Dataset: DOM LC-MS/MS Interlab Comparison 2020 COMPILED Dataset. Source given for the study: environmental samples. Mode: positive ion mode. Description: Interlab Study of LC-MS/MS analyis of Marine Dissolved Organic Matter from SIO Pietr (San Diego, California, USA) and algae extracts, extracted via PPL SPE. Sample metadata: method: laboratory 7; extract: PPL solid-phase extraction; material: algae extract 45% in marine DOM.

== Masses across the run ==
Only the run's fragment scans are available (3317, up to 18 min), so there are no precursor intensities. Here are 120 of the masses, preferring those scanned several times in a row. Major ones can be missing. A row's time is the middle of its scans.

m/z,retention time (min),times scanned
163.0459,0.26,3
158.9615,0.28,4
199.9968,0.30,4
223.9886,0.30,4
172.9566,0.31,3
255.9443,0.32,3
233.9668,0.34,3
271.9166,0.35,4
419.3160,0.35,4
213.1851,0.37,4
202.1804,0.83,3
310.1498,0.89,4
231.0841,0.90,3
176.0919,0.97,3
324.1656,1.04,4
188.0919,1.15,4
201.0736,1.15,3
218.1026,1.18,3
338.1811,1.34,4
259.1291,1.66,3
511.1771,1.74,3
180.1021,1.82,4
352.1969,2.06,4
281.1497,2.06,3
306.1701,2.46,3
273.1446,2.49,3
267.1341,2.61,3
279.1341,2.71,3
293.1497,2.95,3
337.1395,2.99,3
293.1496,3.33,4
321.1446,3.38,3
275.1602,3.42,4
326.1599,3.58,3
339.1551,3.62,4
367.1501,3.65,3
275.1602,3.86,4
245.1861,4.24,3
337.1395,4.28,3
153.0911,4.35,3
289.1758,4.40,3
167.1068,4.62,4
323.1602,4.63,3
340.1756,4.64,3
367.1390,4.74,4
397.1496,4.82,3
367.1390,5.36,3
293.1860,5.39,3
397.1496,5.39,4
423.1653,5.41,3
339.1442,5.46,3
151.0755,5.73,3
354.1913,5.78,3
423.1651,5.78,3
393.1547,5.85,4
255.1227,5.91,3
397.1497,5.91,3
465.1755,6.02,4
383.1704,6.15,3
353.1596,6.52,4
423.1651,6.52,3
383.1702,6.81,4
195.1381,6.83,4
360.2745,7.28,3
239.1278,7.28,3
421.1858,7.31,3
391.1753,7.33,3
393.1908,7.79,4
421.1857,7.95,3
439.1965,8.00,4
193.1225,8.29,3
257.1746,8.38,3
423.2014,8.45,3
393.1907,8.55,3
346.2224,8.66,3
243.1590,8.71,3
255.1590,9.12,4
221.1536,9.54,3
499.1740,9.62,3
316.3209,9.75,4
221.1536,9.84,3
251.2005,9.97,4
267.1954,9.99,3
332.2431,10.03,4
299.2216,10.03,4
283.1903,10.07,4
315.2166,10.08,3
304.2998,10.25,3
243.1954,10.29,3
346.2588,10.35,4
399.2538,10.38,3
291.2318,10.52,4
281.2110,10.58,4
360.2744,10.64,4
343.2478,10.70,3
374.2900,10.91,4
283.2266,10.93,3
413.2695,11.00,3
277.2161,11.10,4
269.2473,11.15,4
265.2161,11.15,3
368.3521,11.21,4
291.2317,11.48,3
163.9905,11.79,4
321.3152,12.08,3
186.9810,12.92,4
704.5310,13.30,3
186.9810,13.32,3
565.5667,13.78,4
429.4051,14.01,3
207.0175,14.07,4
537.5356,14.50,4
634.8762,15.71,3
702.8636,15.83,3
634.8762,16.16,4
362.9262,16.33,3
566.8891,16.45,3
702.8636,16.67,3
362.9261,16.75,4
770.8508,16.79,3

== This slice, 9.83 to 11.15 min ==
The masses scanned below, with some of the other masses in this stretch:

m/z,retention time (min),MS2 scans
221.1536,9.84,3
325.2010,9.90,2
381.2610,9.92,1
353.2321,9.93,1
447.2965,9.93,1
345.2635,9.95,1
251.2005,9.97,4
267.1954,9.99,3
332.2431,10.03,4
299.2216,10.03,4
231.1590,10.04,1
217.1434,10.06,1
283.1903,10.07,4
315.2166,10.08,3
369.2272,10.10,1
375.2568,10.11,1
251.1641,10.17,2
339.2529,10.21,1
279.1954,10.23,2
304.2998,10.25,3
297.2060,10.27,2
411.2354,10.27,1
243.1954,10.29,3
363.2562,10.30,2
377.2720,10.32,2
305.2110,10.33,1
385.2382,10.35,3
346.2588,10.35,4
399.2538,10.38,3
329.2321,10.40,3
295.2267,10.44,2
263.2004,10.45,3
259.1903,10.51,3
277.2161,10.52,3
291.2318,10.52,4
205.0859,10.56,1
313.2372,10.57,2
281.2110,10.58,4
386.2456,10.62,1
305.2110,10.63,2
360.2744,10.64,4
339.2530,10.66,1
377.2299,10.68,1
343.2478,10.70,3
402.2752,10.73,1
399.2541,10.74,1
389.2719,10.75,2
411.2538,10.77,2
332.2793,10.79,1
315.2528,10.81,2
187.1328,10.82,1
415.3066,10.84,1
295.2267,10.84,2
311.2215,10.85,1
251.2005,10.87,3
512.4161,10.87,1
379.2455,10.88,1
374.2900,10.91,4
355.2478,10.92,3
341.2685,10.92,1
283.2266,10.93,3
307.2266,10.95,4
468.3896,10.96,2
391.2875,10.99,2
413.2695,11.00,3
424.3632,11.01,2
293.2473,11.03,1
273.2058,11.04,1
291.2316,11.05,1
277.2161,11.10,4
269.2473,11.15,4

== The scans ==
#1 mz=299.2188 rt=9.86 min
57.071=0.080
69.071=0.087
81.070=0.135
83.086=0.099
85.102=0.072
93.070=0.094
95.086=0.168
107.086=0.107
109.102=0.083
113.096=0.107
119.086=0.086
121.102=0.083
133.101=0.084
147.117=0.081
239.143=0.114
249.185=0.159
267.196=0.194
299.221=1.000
C15H32NaO4+; most likely C15H32O4 as [M+Na]+. No structure assigned. Another ion of the same compound would help confirm this. Estimated probability 0.91.

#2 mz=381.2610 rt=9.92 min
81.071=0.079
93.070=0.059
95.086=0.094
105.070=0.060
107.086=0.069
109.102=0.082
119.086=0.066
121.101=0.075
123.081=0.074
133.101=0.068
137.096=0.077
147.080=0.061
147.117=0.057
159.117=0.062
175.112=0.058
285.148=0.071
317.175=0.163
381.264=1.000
Tentative composition C20H38NaO5+. Another ion of the same compound would help confirm this. Estimated probability 0.89.

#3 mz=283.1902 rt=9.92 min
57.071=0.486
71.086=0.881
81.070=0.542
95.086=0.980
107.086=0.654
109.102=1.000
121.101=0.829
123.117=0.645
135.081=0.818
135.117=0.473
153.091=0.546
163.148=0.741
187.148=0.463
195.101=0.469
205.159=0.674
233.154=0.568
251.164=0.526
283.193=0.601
Losses from the precursor: CH4O to 251.164. By mass alone: 135.081 C9H11O+, 121.101 C9H13+, 109.102 C8H13+, 95.086 C7H11+, 71.086 C5H11+. Candidate ion formulas, none certain: C16H27O4+ 0.77. If right, neutral C16H26O4, [M+H]+. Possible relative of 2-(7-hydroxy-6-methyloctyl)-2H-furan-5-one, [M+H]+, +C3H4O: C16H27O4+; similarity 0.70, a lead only.

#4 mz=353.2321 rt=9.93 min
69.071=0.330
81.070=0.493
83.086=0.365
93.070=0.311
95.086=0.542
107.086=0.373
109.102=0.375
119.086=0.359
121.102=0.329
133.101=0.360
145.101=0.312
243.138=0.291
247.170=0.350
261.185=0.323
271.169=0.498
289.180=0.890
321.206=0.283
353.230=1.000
Losses from the precursor: CH4O to 321.206. By mass alone: 109.102 C8H13+, 107.086 C8H11+, 95.086 C7H11+, 83.086 C6H11+, 81.070 C6H9+.

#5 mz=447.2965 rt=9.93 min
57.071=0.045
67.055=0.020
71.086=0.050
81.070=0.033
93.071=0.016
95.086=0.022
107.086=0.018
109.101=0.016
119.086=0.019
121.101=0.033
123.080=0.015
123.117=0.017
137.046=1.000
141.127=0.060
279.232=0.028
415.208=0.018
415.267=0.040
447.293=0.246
By mass alone: 141.127 C9H17O+, 137.046 C5H5N4O+, 71.086 C5H11+. Candidate ion formulas, none certain: C24H39N4O4+ 0.39.

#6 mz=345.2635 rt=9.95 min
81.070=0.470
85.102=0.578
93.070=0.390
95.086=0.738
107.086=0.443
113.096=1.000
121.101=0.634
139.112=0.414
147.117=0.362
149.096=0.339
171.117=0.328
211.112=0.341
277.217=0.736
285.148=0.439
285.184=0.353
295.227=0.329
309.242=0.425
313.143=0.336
Losses from the precursor: 2 H2O to 309.242. Tentatively the lipid FA 18:1;O3 methyl ester (C19H36O5, [M+H]+). Estimated probability 0.51.

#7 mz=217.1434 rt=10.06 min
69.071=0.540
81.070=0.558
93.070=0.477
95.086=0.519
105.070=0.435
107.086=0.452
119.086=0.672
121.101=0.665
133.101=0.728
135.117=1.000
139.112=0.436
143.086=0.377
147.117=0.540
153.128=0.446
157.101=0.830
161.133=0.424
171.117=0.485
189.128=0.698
Losses from the precursor: CH2O2 + H2O to 153.128. Tentatively 10-Methoxy-10-oxodecanoic acid, COC(=O)CCCCCCCCC(=O)O (C11H20O4, [M+H]+). This scan alone may not settle the call. Estimated probability 0.57.
Chance of each structure for C11H20O4 [M+H]+:
10-Methoxy-10-oxodecanoic acid, COC(=O)CCCCCCCCC(=O)O, p=0.57
Undecanedioic acid, O=C(O)CCCCCCCCCC(=O)O, p=0.04
not listed, p=0.39

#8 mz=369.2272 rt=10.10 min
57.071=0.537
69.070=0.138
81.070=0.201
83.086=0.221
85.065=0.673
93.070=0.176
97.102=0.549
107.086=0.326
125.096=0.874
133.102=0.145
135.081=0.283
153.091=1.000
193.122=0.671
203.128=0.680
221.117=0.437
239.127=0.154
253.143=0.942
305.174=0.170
C20H33O6+; most likely C20H32O6 as [M+H]+. No structure assigned. Estimated probability 0.71.

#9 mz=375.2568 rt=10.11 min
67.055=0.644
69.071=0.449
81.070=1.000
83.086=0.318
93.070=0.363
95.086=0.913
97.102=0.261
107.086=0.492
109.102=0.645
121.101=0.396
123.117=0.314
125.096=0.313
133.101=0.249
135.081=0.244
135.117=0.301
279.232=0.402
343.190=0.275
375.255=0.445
Tentative composition C19H36NO6+. The selected precursor is its M+1 isotope peak. Estimated probability 0.72.

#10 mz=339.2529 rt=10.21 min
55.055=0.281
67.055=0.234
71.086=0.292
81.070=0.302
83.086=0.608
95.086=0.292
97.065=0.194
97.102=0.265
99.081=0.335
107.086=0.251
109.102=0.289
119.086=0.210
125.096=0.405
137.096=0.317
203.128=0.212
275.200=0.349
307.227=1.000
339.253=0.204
Losses from the precursor: CH4O to 307.227. Composition C20H35O4+; not identified further. Estimated probability 1.00.

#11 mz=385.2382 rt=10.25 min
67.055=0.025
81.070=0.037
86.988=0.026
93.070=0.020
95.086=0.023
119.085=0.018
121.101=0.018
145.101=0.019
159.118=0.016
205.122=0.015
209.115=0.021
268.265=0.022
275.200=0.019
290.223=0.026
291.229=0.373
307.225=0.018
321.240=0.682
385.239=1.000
Tentative composition C19H38NaO4S+. Estimated probability 0.73.

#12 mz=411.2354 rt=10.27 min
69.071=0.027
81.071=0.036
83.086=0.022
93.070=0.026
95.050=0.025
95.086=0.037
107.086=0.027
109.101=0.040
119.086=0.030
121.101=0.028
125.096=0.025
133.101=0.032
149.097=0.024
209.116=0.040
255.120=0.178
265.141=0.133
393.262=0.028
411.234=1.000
Tentative composition C20H36NaO7+. Another ion of the same compound would help confirm this. Estimated probability 0.74.

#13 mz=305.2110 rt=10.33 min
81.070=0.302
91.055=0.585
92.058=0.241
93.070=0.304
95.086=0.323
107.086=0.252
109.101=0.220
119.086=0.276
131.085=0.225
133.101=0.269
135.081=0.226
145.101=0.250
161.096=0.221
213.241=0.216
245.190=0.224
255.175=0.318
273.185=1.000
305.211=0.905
Losses from the precursor: CH4O to 273.185, C2H4O2 to 245.190. Composition C19H29O3+; not identified further. Estimated probability 1.00.

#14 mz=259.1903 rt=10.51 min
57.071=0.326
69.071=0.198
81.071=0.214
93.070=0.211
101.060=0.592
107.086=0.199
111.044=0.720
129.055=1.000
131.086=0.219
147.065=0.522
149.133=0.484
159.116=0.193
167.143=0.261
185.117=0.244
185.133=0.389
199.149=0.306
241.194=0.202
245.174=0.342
[M+H]+ of C14H26O4; a weak lead is 1-O-butyl 6-O-(2-methylpropyl) hexanedioate, CCCCOC(=O)CCCCC(=O)OCC(C)C or something close to it. Estimated probability 0.52.

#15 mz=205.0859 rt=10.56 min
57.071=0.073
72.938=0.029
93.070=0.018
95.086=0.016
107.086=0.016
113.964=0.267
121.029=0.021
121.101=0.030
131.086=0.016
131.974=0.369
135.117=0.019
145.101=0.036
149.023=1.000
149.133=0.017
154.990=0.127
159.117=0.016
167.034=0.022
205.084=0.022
Losses from the precursor: C4H8 to 149.023. Likely Monobutyl phthalate, CCCCOC(=O)c1ccccc1C(=O)O (C12H14O4, [M+H-H2O]+). Estimated probability 0.74. Likely class: Benzene and substituted derivatives.
Chance of each structure for C12H14O4 [M+H-H2O]+:
Monobutyl phthalate, CCCCOC(=O)c1ccccc1C(=O)O, p=0.74
not listed, p=0.26

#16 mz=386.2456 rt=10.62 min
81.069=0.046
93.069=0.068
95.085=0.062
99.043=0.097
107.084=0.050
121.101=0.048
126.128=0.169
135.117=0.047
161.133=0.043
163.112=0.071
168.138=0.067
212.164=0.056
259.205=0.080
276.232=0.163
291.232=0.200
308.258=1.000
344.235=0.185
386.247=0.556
By mass alone: 168.138 C10H18NO+, 163.112 C11H15O+, 126.128 C8H16N+. Candidate ion formulas, none certain: C20H37NO4P+ 0.24.

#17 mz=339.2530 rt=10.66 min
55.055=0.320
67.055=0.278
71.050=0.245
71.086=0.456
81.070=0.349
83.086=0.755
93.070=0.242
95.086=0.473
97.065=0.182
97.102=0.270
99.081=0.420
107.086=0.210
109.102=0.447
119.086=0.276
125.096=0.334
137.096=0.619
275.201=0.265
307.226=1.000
Composition C20H35O4+; not identified further. Estimated probability 1.00.

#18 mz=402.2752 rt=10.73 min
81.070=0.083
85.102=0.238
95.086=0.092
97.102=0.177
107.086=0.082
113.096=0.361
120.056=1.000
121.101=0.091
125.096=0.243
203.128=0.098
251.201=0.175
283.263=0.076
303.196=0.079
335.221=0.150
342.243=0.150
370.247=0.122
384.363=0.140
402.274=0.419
C23H36N3O3+; most likely C23H35N3O3 as [M+H]+. No structure assigned. Estimated probability 0.82.

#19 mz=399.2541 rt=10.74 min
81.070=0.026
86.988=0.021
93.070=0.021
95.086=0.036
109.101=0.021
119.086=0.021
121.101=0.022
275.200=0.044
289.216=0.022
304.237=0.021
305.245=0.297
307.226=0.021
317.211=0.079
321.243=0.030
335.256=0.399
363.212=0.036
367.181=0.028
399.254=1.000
By mass alone: 121.101 C9H13+, 119.086 C9H11+, 109.101 C8H13+, 95.086 C7H11+, 81.070 C6H9+.

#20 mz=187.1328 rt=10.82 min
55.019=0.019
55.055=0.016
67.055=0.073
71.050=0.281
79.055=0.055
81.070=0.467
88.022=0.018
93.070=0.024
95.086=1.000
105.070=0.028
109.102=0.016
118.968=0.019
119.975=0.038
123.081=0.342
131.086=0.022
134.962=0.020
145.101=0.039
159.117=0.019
C10H19O3+; most likely C10H18O3 as [M+H]+. No structure assigned. Estimated probability 0.75.

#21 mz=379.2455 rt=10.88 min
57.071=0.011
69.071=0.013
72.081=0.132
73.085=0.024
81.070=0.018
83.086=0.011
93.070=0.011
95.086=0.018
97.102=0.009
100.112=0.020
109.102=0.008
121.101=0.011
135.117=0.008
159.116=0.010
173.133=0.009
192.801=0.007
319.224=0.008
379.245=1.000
Composition C20H36NaO5+; not identified further. Another ion of the same compound would help confirm this.

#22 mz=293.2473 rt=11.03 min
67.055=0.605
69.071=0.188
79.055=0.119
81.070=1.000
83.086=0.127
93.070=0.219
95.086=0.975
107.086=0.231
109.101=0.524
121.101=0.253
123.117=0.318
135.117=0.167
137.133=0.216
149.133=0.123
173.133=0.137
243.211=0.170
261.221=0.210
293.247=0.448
Composition C19H33O2+; not identified further. Estimated probability 1.00. Likely class: Fatty Acyls.

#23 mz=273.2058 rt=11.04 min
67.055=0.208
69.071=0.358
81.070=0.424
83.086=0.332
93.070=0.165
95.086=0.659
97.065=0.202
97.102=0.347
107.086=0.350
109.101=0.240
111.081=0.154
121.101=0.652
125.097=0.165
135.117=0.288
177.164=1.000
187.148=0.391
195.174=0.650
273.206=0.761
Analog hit: MG 16:1 | [M+H]+ | delta -56.0626 | -C4H8. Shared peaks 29, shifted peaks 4. Ion C15H29O4+, neutral C15H28O4. The scaffold is a hypothesis.

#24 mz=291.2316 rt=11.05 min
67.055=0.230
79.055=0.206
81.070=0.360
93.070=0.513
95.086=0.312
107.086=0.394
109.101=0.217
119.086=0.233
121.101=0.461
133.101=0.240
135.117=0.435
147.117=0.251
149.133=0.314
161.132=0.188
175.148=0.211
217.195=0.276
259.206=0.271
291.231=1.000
Composition C19H31O2+; not identified further. Estimated probability 1.00. Likely class: Fatty Acyls.

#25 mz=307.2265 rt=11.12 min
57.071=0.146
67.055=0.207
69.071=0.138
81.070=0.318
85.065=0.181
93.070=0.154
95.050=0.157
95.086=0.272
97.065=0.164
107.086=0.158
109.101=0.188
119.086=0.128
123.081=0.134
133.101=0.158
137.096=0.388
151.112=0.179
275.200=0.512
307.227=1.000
Composition C19H31O3+; not identified further. Estimated probability 1.00.

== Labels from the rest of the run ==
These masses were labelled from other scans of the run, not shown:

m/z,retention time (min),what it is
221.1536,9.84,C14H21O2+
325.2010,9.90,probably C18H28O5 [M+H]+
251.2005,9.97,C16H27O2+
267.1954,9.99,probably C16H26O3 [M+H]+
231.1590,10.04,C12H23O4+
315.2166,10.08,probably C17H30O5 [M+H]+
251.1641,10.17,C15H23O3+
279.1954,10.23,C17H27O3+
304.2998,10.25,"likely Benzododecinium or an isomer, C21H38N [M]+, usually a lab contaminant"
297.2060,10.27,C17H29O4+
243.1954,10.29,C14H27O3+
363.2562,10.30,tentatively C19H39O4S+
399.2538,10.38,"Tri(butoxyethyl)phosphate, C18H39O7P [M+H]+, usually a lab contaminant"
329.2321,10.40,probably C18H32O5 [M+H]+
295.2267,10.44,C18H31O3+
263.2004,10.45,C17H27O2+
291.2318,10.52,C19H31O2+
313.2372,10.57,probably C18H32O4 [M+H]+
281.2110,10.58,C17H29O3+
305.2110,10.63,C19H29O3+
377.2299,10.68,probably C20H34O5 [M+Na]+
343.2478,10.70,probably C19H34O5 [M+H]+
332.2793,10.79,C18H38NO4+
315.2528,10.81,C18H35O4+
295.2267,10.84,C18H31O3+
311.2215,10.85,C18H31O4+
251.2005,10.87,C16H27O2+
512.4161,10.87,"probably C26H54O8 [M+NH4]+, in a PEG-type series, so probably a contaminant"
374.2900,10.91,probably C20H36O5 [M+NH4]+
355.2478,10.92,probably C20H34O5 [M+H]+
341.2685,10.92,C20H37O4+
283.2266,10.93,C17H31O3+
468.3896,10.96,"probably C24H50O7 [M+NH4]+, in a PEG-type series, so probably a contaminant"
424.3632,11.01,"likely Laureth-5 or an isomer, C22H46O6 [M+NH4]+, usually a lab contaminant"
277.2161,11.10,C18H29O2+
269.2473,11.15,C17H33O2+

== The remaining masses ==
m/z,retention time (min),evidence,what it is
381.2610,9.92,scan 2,tentatively C20H38NaO5+
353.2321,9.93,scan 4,unassigned
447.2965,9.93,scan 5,unassigned
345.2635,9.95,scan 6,"tentatively FA 18:1;O3 methyl ester, C19H36O5 [M+H]+"
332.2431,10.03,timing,probably [M+NH4]+ of the molecule that gives 315.2166 (C17H30O5)
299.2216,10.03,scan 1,probably C15H32O4 [M+Na]+
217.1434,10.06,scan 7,"tentatively 10-Methoxy-10-oxodecanoic acid, C11H20O4 [M+H]+, usually a lab contaminant"
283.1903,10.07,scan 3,unassigned
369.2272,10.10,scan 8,probably C20H32O6 [M+H]+
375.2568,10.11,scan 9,perhaps an isotope peak of C19H36NO6+
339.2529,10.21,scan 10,C20H35O4+
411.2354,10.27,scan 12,tentatively C20H36NaO7+
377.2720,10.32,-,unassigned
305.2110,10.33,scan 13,C19H29O3+
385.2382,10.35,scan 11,tentatively C19H38NaO4S+
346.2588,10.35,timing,probably [M+NH4]+ of the molecule that gives 329.2321 (C18H32O5)
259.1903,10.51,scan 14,"tentatively 1-O-butyl 6-O-(2-methylpropyl) hexanedioate or an isomer, C14H26O4 [M+H]+, usually a lab contaminant"
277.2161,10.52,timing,probably [M+H-2H2O]+ of the molecule that gives 313.2372 (C18H32O4)
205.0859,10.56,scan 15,"likely Monobutyl phthalate, C12H14O4 [M+H-H2O]+, usually a lab contaminant"
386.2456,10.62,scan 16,unassigned
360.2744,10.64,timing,probably [M+NH4]+ of the molecule that gives 343.2478 (C19H34O5)
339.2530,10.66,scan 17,C20H35O4+
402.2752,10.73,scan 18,probably C23H35N3O3 [M+H]+
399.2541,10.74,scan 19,unassigned
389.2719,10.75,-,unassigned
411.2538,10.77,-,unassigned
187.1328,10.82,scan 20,probably C10H18O3 [M+H]+
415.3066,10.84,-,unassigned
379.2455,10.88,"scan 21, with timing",probably [M+Na]+ of the molecule that gives 374.2900 (C20H36O5)
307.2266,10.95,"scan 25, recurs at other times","C19H31O3+ (perhaps background, or a peak's tail)"
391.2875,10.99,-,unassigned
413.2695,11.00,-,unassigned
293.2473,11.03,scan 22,C19H33O2+
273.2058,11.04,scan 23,probably C15H28O4 [M+H]+
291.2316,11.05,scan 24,C19H31O2+

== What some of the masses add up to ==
- At 10.08 min, 2 masses probably come from one molecule, C17H30O5: 315.2166 [M+H]+ and 332.2431 [M+NH4]+.
- At 10.40 min, 2 masses probably come from one molecule, C18H32O5: 329.2321 [M+H]+ and 346.2588 [M+NH4]+.
- At 10.57 min, 2 masses probably come from one molecule, C18H32O4: 313.2372 [M+H]+ and 277.2161 [M+H-2H2O]+.
- At 10.70 min, 2 masses probably come from one molecule, C19H34O5: 343.2478 [M+H]+ and 360.2744 [M+NH4]+.
- At 10.91 min, 2 masses probably come from one molecule, C20H36O5: 374.2900 [M+NH4]+ and 379.2455 [M+Na]+.